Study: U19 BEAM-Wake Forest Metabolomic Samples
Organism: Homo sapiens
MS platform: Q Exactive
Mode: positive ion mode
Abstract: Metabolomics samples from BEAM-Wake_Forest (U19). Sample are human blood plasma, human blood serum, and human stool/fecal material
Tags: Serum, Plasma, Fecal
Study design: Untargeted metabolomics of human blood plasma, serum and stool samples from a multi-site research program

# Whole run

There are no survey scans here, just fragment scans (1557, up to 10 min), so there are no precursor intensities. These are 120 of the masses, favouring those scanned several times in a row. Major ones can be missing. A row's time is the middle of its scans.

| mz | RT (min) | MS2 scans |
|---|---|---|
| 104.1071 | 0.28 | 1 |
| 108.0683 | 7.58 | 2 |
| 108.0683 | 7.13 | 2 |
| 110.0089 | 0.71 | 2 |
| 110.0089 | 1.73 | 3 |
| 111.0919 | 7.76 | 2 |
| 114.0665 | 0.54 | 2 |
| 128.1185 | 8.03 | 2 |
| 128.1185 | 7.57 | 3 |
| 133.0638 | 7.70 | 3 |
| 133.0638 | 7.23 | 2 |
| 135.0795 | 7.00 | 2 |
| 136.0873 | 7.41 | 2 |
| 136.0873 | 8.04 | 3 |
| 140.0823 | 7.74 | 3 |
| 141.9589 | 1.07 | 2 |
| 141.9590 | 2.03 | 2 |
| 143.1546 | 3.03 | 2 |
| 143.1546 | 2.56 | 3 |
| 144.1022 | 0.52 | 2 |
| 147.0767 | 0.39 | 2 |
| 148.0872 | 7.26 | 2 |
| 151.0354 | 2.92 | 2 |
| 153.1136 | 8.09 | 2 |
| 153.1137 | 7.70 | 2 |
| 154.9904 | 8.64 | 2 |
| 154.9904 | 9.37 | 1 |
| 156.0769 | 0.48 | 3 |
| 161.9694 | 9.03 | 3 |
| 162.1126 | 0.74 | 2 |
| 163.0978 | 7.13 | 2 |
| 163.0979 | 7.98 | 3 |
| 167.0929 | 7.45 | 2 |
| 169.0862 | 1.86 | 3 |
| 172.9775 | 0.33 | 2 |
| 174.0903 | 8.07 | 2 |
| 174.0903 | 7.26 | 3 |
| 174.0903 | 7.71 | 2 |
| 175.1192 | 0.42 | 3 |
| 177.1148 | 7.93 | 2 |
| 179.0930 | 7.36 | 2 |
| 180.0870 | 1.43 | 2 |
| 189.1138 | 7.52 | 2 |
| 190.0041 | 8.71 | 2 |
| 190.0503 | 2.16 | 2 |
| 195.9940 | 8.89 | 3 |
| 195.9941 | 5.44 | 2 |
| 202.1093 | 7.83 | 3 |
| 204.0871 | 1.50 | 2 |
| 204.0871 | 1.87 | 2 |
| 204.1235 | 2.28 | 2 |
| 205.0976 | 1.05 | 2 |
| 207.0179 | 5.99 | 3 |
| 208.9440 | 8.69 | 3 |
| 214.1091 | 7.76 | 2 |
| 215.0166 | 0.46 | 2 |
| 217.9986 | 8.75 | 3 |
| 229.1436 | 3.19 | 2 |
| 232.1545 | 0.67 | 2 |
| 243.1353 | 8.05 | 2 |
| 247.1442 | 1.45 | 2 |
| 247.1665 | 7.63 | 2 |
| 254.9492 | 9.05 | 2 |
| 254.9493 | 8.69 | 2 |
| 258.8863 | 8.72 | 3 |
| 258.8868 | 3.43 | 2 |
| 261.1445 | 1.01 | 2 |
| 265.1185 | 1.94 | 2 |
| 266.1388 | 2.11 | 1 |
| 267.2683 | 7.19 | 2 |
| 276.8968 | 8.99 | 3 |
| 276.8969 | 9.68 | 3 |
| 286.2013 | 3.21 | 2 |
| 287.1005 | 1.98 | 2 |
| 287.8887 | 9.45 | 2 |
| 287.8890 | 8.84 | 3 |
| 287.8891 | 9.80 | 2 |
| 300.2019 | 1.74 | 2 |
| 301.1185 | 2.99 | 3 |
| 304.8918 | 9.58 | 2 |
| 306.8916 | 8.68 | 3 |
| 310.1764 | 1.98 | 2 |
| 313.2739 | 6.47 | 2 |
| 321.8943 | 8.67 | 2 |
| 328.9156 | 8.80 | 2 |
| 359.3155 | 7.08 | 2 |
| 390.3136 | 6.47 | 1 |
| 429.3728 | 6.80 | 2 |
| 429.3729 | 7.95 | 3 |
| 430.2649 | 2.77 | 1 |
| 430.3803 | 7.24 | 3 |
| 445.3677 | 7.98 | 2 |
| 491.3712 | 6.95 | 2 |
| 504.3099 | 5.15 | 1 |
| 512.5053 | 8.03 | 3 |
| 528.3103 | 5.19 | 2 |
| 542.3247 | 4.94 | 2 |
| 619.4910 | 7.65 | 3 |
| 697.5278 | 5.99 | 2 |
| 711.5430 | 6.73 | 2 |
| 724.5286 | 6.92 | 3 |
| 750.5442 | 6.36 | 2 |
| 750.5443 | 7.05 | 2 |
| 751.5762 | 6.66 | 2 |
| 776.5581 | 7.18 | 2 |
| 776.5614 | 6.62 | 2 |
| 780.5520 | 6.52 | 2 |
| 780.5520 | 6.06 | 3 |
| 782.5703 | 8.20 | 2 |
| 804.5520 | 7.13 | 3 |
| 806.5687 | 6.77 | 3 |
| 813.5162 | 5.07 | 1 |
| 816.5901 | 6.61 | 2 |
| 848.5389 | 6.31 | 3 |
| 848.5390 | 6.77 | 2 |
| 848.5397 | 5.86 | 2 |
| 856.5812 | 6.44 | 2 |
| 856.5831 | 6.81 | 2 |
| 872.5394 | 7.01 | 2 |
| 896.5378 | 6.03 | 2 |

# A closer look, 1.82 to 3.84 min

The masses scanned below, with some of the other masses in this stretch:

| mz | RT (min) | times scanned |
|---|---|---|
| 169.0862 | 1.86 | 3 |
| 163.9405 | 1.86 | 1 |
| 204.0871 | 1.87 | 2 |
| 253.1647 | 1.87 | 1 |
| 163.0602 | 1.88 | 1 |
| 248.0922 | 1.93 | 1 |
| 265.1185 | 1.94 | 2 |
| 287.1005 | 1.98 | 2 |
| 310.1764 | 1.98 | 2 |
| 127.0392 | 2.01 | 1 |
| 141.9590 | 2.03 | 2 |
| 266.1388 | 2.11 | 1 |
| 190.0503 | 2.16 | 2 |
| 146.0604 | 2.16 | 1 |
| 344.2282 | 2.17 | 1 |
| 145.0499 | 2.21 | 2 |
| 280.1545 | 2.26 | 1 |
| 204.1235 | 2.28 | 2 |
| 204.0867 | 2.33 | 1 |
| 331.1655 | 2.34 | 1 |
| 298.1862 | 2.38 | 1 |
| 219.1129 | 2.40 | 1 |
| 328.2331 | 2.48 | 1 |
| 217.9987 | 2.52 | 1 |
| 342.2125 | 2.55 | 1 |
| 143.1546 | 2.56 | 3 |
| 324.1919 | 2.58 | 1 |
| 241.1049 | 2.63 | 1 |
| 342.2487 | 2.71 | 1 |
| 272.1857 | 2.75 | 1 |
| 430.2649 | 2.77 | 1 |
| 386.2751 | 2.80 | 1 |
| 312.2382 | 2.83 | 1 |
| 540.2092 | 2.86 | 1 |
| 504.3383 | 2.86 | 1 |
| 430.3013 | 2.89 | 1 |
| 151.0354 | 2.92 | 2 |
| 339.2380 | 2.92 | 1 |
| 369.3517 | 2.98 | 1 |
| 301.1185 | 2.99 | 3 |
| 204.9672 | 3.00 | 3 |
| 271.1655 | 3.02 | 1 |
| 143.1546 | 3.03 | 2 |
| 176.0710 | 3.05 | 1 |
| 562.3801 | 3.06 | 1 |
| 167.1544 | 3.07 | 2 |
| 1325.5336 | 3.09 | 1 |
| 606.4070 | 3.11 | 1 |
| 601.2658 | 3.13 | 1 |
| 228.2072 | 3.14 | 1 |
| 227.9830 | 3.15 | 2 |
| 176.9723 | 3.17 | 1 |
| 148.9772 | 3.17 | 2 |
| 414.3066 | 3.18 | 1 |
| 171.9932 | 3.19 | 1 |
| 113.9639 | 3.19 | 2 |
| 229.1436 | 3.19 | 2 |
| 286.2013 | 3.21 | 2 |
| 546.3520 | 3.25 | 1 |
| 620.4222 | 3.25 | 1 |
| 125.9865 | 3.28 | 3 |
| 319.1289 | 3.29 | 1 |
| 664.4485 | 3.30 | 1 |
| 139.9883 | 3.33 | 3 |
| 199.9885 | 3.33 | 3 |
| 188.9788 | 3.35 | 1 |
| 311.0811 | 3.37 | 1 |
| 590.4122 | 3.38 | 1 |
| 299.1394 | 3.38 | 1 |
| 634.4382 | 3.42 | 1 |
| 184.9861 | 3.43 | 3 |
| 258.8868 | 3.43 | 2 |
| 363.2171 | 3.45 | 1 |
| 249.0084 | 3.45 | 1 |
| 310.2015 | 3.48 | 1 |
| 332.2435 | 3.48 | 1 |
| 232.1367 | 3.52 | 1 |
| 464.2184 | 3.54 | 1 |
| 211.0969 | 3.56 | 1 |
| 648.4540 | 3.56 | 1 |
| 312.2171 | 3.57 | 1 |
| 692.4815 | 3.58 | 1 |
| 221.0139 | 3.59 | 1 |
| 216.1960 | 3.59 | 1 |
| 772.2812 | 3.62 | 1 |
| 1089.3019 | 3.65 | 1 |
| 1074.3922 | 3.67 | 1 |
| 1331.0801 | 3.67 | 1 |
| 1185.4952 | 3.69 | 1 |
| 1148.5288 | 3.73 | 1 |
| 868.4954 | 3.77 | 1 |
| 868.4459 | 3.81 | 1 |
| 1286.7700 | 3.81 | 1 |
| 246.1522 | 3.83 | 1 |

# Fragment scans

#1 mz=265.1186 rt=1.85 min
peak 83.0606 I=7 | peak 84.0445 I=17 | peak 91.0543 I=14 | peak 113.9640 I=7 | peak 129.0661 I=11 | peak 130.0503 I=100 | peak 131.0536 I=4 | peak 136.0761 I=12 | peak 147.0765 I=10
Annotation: Fragment formulas: 130.0503 C5H8NO3+, 84.0445 C4H6NO+. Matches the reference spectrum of Phenylacetylglutamine. Formula C13H16N2O4, ion [M+H]+, structure NC(=O)CCC(NC(=O)Cc1ccccc1)C(=O)O.

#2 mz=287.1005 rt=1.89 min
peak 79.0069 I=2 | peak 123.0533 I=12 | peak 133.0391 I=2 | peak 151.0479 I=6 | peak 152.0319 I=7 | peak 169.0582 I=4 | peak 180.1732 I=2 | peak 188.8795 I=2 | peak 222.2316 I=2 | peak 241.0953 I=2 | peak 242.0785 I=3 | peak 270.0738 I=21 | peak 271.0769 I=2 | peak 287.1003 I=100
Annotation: Appears at about the same time as scan 1, and together they fit one molecule, C13H16N2O4, as [M+H]+ there and [M+Na]+ here. The precursor loses H3N (ammonia) to 270.0738. [M+Na]+ of C13H16N2O4. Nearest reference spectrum Phenylacetylglutamine, NC(=O)CCC(NC(=O)Cc1ccccc1)C(=O)O; the fit is partial, so an isomer is as likely.

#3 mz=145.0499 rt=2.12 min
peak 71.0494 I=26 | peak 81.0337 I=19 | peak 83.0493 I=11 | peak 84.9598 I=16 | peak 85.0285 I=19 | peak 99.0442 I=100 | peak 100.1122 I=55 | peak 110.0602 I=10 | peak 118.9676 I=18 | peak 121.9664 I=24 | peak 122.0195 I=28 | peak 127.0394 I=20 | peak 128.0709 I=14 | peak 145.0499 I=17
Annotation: Assigned ions: 127.0394 C6H7O3+, 99.0442 C5H7O2+, 71.0494 C4H7O+. Ion formula C6H9O4+; adduct and structure open.

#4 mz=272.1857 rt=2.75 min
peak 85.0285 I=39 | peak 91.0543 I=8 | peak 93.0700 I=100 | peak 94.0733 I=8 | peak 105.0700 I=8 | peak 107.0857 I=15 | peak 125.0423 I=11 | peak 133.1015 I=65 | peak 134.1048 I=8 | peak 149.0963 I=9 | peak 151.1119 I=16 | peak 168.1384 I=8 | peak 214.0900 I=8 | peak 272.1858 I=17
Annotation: Ion formula C14H26NO4+; adduct and structure open. Likely class: Fatty Acyls. This scan alone may not settle the call.

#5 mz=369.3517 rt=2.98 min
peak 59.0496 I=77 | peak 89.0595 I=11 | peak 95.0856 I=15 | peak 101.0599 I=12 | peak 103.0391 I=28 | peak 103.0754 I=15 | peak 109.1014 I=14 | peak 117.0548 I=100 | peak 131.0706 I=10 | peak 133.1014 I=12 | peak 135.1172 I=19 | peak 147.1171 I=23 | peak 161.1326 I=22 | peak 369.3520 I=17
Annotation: Best ion formula, uncertain: C27H45+. This spectrum alone may not be enough to confirm it. Much of the strong signal is not assigned to this ion.

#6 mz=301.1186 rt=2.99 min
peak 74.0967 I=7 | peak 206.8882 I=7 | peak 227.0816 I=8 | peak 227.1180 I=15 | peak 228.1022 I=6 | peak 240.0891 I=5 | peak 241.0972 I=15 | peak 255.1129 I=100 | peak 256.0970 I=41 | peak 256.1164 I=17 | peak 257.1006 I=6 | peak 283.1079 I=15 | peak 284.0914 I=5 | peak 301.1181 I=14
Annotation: Fragment formulas: 283.1079 C16H15N2O3+, 256.0970 C15H14NO3+, 255.1129 C15H15N2O2+, 241.0972 C14H13N2O2+, 227.1180 C14H15N2O+, 227.0816 C13H11N2O2+. Likely formula C16H16N2O4 ([M+H]+, ion C16H17N2O4+).
Candidates for C16H16N2O4 [M+H]+, with the chance of each: CCc1cc(=O)n(C)c2c1C(=O)C1=C(NC(O)C=C1C)C2=O, p=0.07 | CCN1C2=C(C(=O)c3c(C)cc(=O)[nH]c3C2=O)C(C)=CC1O, p=0.04 | something else, p=0.89

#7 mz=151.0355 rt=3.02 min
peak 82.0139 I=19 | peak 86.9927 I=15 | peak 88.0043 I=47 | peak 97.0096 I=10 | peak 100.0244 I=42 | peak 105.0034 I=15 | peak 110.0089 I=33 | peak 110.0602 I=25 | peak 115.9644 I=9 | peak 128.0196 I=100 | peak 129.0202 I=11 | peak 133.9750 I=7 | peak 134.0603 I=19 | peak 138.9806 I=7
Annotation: Reads as magnesium adduct ion (MgC5H7N2O2+). This scan alone may not settle the call.

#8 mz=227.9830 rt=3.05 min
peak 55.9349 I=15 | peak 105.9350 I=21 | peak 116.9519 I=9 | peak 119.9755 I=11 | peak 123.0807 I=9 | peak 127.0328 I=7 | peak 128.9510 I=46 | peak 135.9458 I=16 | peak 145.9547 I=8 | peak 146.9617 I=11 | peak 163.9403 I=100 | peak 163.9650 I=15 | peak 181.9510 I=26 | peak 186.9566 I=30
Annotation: Reads as inorganic or metal-containing ion.

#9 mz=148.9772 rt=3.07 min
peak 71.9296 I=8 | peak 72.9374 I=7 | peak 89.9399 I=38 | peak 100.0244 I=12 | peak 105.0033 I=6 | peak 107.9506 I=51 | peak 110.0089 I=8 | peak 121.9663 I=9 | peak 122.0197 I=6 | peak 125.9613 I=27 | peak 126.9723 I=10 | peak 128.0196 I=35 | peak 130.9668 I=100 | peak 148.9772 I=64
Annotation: Reads as inorganic or metal-containing ion.

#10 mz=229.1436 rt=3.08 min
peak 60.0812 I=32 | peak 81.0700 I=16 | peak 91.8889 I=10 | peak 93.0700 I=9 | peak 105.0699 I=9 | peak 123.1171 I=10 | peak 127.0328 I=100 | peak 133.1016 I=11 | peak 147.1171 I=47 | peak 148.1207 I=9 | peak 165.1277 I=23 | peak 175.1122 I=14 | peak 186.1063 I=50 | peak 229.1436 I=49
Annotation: Losses from the precursor: 3 H2O to 175.1122, CH2O2 + H2O to 165.1277. Fragments: 175.1122 C12H15O+, 165.1277 C11H17O+, 147.1171 C11H15+, 81.0700 C6H9+. Ion formula C12H21O4+; adduct and structure open.

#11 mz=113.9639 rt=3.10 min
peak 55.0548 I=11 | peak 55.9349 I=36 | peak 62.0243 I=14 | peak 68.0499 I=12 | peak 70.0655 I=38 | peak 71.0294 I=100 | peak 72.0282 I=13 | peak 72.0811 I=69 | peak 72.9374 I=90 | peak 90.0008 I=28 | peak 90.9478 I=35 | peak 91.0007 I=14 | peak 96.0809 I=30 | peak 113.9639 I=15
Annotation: Reads as iron adduct ion (FeC2H4NO+). This scan alone may not settle the call.

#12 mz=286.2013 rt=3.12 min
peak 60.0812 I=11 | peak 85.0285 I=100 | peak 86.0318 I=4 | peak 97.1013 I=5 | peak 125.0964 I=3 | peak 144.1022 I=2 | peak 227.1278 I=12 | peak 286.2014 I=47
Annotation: Peaks explained: 227.1278 C12H19O4+, 85.0285 C4H5O2+, 60.0812 C3H10N+. Ion formula C15H28NO4+; adduct and structure open. Likely class: Fatty Acyls.

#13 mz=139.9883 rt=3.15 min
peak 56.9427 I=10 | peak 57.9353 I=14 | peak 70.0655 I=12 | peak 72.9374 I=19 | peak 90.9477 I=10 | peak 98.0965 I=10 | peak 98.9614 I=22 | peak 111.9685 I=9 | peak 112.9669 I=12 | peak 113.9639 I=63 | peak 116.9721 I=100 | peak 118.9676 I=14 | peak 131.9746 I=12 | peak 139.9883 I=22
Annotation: Reads as inorganic or metal-containing ion.

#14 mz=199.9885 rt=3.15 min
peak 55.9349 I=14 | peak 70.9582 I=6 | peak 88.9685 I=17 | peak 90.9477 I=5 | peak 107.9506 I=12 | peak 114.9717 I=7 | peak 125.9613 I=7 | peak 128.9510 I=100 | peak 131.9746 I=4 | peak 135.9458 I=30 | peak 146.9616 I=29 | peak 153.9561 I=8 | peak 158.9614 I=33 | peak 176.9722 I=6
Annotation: Reads as inorganic or metal-containing ion.

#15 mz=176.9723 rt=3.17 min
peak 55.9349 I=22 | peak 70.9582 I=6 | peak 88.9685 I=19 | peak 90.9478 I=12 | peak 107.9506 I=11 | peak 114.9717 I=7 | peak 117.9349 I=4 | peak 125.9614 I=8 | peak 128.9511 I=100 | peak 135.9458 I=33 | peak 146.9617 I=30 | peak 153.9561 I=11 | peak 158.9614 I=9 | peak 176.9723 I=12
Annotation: Reads as inorganic or metal-containing ion.

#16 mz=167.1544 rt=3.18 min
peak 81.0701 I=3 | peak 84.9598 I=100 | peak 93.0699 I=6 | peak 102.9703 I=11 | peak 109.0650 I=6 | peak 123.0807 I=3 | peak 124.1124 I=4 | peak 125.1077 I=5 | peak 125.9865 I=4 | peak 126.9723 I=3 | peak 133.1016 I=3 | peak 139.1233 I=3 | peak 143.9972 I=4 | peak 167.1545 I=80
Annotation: Best ion formula, uncertain: C10H19N2+. This spectrum alone may not be enough to confirm it. Much of the strong signal is not assigned to this ion.

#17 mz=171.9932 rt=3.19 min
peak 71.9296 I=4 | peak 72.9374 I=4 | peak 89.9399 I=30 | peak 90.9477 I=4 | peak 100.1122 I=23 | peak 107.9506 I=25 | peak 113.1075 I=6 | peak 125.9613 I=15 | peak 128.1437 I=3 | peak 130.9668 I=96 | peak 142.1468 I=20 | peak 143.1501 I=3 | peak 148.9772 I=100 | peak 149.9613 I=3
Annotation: Reads as inorganic or metal-containing ion.

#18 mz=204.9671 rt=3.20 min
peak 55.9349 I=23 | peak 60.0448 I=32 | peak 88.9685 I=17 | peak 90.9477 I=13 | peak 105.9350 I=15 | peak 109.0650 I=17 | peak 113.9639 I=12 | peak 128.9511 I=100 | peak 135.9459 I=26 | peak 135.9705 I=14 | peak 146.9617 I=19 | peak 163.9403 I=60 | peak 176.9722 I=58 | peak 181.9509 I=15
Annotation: Reads as inorganic or metal-containing ion.

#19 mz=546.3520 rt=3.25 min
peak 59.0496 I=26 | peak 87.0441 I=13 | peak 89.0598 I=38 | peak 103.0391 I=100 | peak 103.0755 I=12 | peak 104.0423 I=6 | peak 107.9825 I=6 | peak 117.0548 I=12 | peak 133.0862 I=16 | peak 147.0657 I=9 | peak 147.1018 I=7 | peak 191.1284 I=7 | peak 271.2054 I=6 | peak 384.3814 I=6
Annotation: By mass alone: 133.0862 C6H13O3+, 103.0391 C4H7O3+, 89.0598 C4H9O2+, 87.0441 C4H7O2+, 59.0496 C3H7O+. Often a marker: 133.0862 (polyethylene glycol unit), 89.0598 (polyethylene glycol unit); isomers are possible. No confident formula. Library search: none.

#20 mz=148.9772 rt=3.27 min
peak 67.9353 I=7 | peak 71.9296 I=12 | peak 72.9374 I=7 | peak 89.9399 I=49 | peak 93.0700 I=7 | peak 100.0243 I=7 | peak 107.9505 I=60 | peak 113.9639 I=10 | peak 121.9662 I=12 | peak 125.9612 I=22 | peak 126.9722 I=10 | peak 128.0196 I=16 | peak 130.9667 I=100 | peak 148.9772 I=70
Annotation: Reads as inorganic or metal-containing ion.

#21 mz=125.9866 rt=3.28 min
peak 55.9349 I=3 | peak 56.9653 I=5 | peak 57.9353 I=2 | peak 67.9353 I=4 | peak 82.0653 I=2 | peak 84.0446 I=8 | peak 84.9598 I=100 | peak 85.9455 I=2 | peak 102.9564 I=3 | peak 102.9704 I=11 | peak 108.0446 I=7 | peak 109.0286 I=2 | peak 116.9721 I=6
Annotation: Reads as calcium adduct ion (CaC3H4NO2+).

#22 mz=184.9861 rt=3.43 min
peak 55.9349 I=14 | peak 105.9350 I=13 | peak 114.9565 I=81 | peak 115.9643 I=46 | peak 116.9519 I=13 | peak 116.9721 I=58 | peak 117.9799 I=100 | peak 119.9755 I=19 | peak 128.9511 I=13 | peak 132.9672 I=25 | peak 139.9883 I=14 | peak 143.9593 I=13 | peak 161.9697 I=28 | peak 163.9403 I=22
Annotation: Reads as inorganic or metal-containing ion.

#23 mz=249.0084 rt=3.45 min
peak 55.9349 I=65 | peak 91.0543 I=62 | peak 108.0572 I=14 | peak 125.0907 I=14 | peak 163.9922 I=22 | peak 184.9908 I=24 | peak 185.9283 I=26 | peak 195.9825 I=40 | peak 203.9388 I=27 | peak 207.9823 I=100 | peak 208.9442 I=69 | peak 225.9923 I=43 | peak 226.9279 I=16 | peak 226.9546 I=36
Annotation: Reads as iron adduct ion (FeC7H14N2O2Cl+).

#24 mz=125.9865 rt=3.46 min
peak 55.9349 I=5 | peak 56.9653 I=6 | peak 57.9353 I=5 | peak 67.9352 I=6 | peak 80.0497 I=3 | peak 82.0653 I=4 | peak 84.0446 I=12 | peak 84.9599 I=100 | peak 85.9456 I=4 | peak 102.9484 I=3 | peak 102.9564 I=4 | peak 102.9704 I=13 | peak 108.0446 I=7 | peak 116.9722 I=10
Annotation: Reads as calcium adduct ion (CaC3H4NO2+).

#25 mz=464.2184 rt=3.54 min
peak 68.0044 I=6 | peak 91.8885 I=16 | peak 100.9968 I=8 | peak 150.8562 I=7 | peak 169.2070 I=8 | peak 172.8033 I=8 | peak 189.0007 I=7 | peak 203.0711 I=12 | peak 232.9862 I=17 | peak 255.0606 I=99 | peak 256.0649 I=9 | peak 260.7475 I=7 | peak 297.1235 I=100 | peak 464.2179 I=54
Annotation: Best ion formula, uncertain: C26H30N3O5+. This scan alone may not settle the call.

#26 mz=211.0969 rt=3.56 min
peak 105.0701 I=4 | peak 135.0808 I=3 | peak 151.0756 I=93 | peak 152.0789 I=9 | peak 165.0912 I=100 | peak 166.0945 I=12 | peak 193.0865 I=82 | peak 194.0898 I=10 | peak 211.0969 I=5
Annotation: Losses from the precursor: H2O to 193.0865, CH2O2 to 165.0912, C2H4O2 to 151.0756. Assigned product ions: 193.0865 C11H13O3+, 165.0912 C10H13O2+, 151.0756 C9H11O2+, 105.0701 C8H9+. Tentatively 3-(3,5-dimethoxyphenyl)propanoic acid, COc1cc(CCC(=O)O)cc(OC)c1 or a related isomer (C11H14O4, [M+H]+). Likely class: Phenylpropanoic acids.
Candidates for C11H14O4 [M+H]+, with the chance of each: 3-(3,5-dimethoxyphenyl)propanoic acid, COc1cc(CCC(=O)O)cc(OC)c1, p=0.38 | something else, p=0.62

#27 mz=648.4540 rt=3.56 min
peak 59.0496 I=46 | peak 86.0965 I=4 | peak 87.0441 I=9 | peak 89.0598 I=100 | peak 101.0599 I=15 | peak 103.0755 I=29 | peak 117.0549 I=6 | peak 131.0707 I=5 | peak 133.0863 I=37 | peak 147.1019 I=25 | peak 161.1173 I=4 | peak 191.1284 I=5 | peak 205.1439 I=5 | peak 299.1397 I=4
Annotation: Assigned product ions: 133.0863 C6H13O3+, 103.0755 C5H11O2+, 89.0598 C4H9O2+, 59.0496 C3H7O+. Likely formula C30H62O13 ([M+NH4]+, ion C30H66NO13+). Likely class: Organooxygen compounds.

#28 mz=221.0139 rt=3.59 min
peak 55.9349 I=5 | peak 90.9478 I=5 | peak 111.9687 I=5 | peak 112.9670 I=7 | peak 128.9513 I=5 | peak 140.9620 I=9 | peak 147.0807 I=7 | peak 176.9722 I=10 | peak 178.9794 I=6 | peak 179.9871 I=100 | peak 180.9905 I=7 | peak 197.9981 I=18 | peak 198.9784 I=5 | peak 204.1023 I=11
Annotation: Reads as inorganic or metal-containing ion.

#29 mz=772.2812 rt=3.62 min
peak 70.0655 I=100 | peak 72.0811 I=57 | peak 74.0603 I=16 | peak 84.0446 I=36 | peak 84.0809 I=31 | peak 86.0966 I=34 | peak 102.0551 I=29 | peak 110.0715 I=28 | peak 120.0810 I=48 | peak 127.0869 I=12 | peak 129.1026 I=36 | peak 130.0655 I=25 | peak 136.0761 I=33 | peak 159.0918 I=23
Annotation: By mass alone: 129.1026 C6H13N2O+, 120.0810 C8H10N+, 84.0446 C4H6NO+, 72.0811 C4H10N+, 70.0655 C4H8N+. Often a marker: 120.0810 (phenylalanine immonium), 84.0446 (glutamate or glutamine fragment), 70.0655 (proline immonium); isomers are possible. No confident formula. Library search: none.

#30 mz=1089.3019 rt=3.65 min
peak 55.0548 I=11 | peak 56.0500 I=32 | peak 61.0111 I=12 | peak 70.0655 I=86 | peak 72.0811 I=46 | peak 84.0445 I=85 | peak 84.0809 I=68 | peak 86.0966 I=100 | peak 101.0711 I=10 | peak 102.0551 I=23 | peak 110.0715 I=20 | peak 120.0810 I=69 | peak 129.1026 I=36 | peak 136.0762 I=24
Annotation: By mass alone: 120.0810 C8H10N+, 86.0966 C5H12N+, 84.0809 C5H10N+, 84.0445 C4H6NO+, 70.0655 C4H8N+. Often a marker: 120.0810 (phenylalanine immonium), 86.0966 (leucine or isoleucine immonium), 84.0809 (lysine or pipecolate immonium); isomers are possible. No confident formula. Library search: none.

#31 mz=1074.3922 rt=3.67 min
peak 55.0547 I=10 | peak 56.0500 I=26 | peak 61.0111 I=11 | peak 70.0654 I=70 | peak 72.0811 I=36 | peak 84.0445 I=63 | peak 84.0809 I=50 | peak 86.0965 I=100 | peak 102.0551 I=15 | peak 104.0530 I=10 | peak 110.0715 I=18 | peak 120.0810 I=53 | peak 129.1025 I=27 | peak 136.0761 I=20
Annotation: By mass alone: 120.0810 C8H10N+, 86.0965 C5H12N+, 84.0809 C5H10N+, 84.0445 C4H6NO+, 70.0654 C4H8N+. Often a marker: 120.0810 (phenylalanine immonium), 86.0965 (leucine or isoleucine immonium), 84.0809 (lysine or pipecolate immonium); isomers are possible. No confident formula. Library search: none.

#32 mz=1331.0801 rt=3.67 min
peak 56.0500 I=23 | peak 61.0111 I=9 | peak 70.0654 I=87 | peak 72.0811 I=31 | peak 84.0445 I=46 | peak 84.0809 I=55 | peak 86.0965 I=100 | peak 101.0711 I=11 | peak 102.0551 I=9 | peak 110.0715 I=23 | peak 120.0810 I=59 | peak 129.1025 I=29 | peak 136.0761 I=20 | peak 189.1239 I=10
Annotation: By mass alone: 120.0810 C8H10N+, 86.0965 C5H12N+, 84.0809 C5H10N+, 84.0445 C4H6NO+, 70.0654 C4H8N+. Often a marker: 120.0810 (phenylalanine immonium), 86.0965 (leucine or isoleucine immonium), 84.0809 (lysine or pipecolate immonium); isomers are possible. No confident formula. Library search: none.

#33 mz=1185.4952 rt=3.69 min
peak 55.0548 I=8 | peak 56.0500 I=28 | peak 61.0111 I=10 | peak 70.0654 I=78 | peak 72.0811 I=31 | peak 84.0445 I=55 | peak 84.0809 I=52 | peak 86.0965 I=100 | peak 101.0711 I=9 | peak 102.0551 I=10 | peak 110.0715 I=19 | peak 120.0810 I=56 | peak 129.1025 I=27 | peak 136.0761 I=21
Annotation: By mass alone: 120.0810 C8H10N+, 86.0965 C5H12N+, 84.0809 C5H10N+, 84.0445 C4H6NO+, 70.0654 C4H8N+. Often a marker: 120.0810 (phenylalanine immonium), 86.0965 (leucine or isoleucine immonium), 84.0809 (lysine or pipecolate immonium); isomers are possible. No confident formula. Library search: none.

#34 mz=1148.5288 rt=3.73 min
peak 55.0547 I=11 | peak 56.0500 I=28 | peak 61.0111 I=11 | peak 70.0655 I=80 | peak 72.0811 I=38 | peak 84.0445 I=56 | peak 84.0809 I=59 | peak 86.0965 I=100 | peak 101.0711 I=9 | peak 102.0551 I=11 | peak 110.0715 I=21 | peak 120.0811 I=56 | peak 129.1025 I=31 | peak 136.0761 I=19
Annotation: By mass alone: 120.0811 C8H10N+, 86.0965 C5H12N+, 84.0809 C5H10N+, 84.0445 C4H6NO+, 70.0655 C4H8N+. Often a marker: 120.0811 (phenylalanine immonium), 86.0965 (leucine or isoleucine immonium), 84.0809 (lysine or pipecolate immonium); isomers are possible. No confident formula. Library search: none.

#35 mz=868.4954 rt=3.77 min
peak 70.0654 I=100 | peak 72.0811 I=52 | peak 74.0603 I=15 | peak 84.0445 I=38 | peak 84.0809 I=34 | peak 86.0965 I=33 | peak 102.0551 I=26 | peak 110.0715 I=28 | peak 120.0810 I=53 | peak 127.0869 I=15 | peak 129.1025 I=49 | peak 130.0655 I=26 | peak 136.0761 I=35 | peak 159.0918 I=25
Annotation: By mass alone: 129.1025 C6H13N2O+, 120.0810 C8H10N+, 84.0445 C4H6NO+, 72.0811 C4H10N+, 70.0654 C4H8N+. Often a marker: 120.0810 (phenylalanine immonium), 84.0445 (glutamate or glutamine fragment), 70.0654 (proline immonium); isomers are possible. No confident formula. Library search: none.

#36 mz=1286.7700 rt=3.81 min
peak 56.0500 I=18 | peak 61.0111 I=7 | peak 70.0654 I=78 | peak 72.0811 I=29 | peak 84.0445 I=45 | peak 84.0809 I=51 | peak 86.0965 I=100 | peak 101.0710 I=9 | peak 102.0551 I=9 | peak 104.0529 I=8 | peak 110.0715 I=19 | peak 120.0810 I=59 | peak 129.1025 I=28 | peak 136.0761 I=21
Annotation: By mass alone: 120.0810 C8H10N+, 86.0965 C5H12N+, 84.0809 C5H10N+, 84.0445 C4H6NO+, 70.0654 C4H8N+. Often a marker: 120.0810 (phenylalanine immonium), 86.0965 (leucine or isoleucine immonium), 84.0809 (lysine or pipecolate immonium); isomers are possible. No confident formula. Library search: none.

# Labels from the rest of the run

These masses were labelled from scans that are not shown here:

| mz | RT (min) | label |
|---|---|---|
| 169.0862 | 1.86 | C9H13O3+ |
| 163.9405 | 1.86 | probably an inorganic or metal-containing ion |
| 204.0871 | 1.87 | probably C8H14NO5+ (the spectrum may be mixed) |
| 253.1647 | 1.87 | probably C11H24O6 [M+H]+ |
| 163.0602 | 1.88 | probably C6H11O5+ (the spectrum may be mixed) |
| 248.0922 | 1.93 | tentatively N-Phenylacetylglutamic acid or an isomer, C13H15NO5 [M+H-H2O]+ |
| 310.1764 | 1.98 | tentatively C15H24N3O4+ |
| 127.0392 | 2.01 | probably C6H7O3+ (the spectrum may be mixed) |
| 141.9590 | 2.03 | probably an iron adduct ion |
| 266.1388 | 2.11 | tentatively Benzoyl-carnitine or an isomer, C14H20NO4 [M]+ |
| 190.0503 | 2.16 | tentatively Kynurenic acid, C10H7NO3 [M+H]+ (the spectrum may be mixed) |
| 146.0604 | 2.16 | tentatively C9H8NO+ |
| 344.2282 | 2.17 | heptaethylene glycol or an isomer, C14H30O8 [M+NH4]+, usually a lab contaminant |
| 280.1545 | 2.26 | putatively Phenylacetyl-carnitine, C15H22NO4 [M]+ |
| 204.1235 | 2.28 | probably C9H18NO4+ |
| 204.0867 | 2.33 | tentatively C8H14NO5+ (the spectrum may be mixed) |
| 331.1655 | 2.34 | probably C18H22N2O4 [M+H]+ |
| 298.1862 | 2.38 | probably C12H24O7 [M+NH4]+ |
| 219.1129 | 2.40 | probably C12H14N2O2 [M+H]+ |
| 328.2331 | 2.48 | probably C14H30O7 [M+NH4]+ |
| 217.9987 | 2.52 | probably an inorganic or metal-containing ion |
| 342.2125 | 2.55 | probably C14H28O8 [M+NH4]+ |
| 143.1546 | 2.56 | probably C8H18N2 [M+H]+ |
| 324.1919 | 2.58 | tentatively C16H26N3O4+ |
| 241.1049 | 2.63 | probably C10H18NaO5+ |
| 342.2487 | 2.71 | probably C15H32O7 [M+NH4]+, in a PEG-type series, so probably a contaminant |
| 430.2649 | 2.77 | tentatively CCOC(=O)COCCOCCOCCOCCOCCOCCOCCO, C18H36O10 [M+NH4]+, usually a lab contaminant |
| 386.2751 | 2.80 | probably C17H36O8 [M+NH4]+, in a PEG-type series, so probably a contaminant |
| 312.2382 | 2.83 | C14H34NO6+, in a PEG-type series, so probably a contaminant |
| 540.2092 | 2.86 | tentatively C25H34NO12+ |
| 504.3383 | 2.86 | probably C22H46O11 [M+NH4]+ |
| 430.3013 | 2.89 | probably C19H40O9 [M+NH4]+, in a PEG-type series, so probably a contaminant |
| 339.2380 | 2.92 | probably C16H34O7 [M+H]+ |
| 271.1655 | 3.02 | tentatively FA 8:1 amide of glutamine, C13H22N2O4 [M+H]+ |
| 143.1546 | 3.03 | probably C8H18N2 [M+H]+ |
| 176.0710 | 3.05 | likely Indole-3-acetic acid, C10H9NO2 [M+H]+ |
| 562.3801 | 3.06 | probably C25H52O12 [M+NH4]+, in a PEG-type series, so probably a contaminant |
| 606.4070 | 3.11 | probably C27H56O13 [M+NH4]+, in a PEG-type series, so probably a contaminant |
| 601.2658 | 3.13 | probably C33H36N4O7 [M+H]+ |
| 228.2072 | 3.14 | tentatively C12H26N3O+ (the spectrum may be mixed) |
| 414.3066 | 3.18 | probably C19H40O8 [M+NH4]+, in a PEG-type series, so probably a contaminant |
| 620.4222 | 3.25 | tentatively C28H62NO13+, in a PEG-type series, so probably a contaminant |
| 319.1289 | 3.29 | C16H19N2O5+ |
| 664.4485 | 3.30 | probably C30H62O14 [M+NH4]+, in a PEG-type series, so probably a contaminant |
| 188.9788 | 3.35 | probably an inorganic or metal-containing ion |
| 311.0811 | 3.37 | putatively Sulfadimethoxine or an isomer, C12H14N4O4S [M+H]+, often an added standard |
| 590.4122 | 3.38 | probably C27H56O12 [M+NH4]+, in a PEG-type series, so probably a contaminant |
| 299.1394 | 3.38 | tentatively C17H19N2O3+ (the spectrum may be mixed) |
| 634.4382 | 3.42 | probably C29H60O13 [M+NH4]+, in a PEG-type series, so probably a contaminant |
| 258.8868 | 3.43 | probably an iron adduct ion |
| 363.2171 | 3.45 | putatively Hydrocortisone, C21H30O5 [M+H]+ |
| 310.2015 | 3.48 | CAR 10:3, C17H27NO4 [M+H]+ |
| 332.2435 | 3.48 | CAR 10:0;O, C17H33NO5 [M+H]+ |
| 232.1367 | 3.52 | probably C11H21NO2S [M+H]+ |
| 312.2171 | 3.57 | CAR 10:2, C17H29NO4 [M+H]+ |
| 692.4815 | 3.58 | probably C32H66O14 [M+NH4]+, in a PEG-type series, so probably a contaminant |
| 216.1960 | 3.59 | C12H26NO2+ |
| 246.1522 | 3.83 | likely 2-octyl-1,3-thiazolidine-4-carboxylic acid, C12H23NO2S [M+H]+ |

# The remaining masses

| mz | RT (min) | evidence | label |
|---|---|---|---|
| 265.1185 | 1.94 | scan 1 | putatively Phenylacetylglutamine, C13H16N2O4 [M+H]+ |
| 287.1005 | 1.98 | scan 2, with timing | probably [M+Na]+ of the molecule that gives 265.1185 (putatively Phenylacetylglutamine) |
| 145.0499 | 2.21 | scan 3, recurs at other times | C6H9O4+ (perhaps background, or a peak's tail) |
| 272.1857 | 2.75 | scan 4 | probably C14H26NO4+ |
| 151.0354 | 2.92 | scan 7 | probably a magnesium adduct ion |
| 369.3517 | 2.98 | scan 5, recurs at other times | tentatively C27H45+ (the spectrum may be mixed) (perhaps background, or a peak's tail) |
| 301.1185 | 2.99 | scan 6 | probably C16H16N2O4 [M+H]+ |
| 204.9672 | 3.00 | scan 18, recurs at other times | probably an inorganic or metal-containing ion (perhaps background, or a peak's tail) |
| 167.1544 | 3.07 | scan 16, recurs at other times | tentatively C10H19N2+ (the spectrum may be mixed) (perhaps background, or a peak's tail) |
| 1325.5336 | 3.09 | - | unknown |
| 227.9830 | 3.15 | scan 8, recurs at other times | probably an inorganic or metal-containing ion (perhaps background, or a peak's tail) |
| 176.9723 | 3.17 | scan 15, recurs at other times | probably an inorganic or metal-containing ion (perhaps background, or a peak's tail) |
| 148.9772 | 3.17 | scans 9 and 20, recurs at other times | probably an inorganic or metal-containing ion (perhaps background, or a peak's tail) |
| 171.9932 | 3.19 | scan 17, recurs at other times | probably an inorganic or metal-containing ion (perhaps background, or a peak's tail) |
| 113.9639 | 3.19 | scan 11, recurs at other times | probably an iron adduct ion (perhaps background, or a peak's tail) |
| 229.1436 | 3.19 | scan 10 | probably C12H21O4+ |
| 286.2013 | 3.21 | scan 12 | C15H28NO4+ |
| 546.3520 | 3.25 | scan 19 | unknown |
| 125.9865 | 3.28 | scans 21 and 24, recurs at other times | probably a calcium adduct ion (perhaps background, or a peak's tail) |
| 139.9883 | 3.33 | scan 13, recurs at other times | probably an inorganic or metal-containing ion (perhaps background, or a peak's tail) |
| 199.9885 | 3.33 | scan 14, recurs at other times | probably an inorganic or metal-containing ion (perhaps background, or a peak's tail) |
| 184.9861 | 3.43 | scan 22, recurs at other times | probably an inorganic or metal-containing ion (perhaps background, or a peak's tail) |
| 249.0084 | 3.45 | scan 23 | probably an iron adduct ion |
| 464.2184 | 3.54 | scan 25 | tentatively C26H30N3O5+ |
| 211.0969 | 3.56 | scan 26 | tentatively 3-(3,5-dimethoxyphenyl)propanoic acid or an isomer, C11H14O4 [M+H]+ |
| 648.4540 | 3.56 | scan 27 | probably C30H62O13 [M+NH4]+, in a PEG-type series, so probably a contaminant |
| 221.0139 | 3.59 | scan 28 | probably an inorganic or metal-containing ion |
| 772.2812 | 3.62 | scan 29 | unknown |
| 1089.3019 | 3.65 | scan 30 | unknown |
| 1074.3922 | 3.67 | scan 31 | unknown |
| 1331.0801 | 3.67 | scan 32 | unknown |
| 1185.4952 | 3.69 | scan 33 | unknown |
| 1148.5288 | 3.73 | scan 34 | unknown |
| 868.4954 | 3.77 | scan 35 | unknown |
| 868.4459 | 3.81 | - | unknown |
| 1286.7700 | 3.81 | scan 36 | unknown |

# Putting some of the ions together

- At 1.94 min, 2 masses probably come from one molecule, putatively Phenylacetylglutamine (C13H16N2O4): 265.1185 [M+H]+ and 287.1005 [M+Na]+.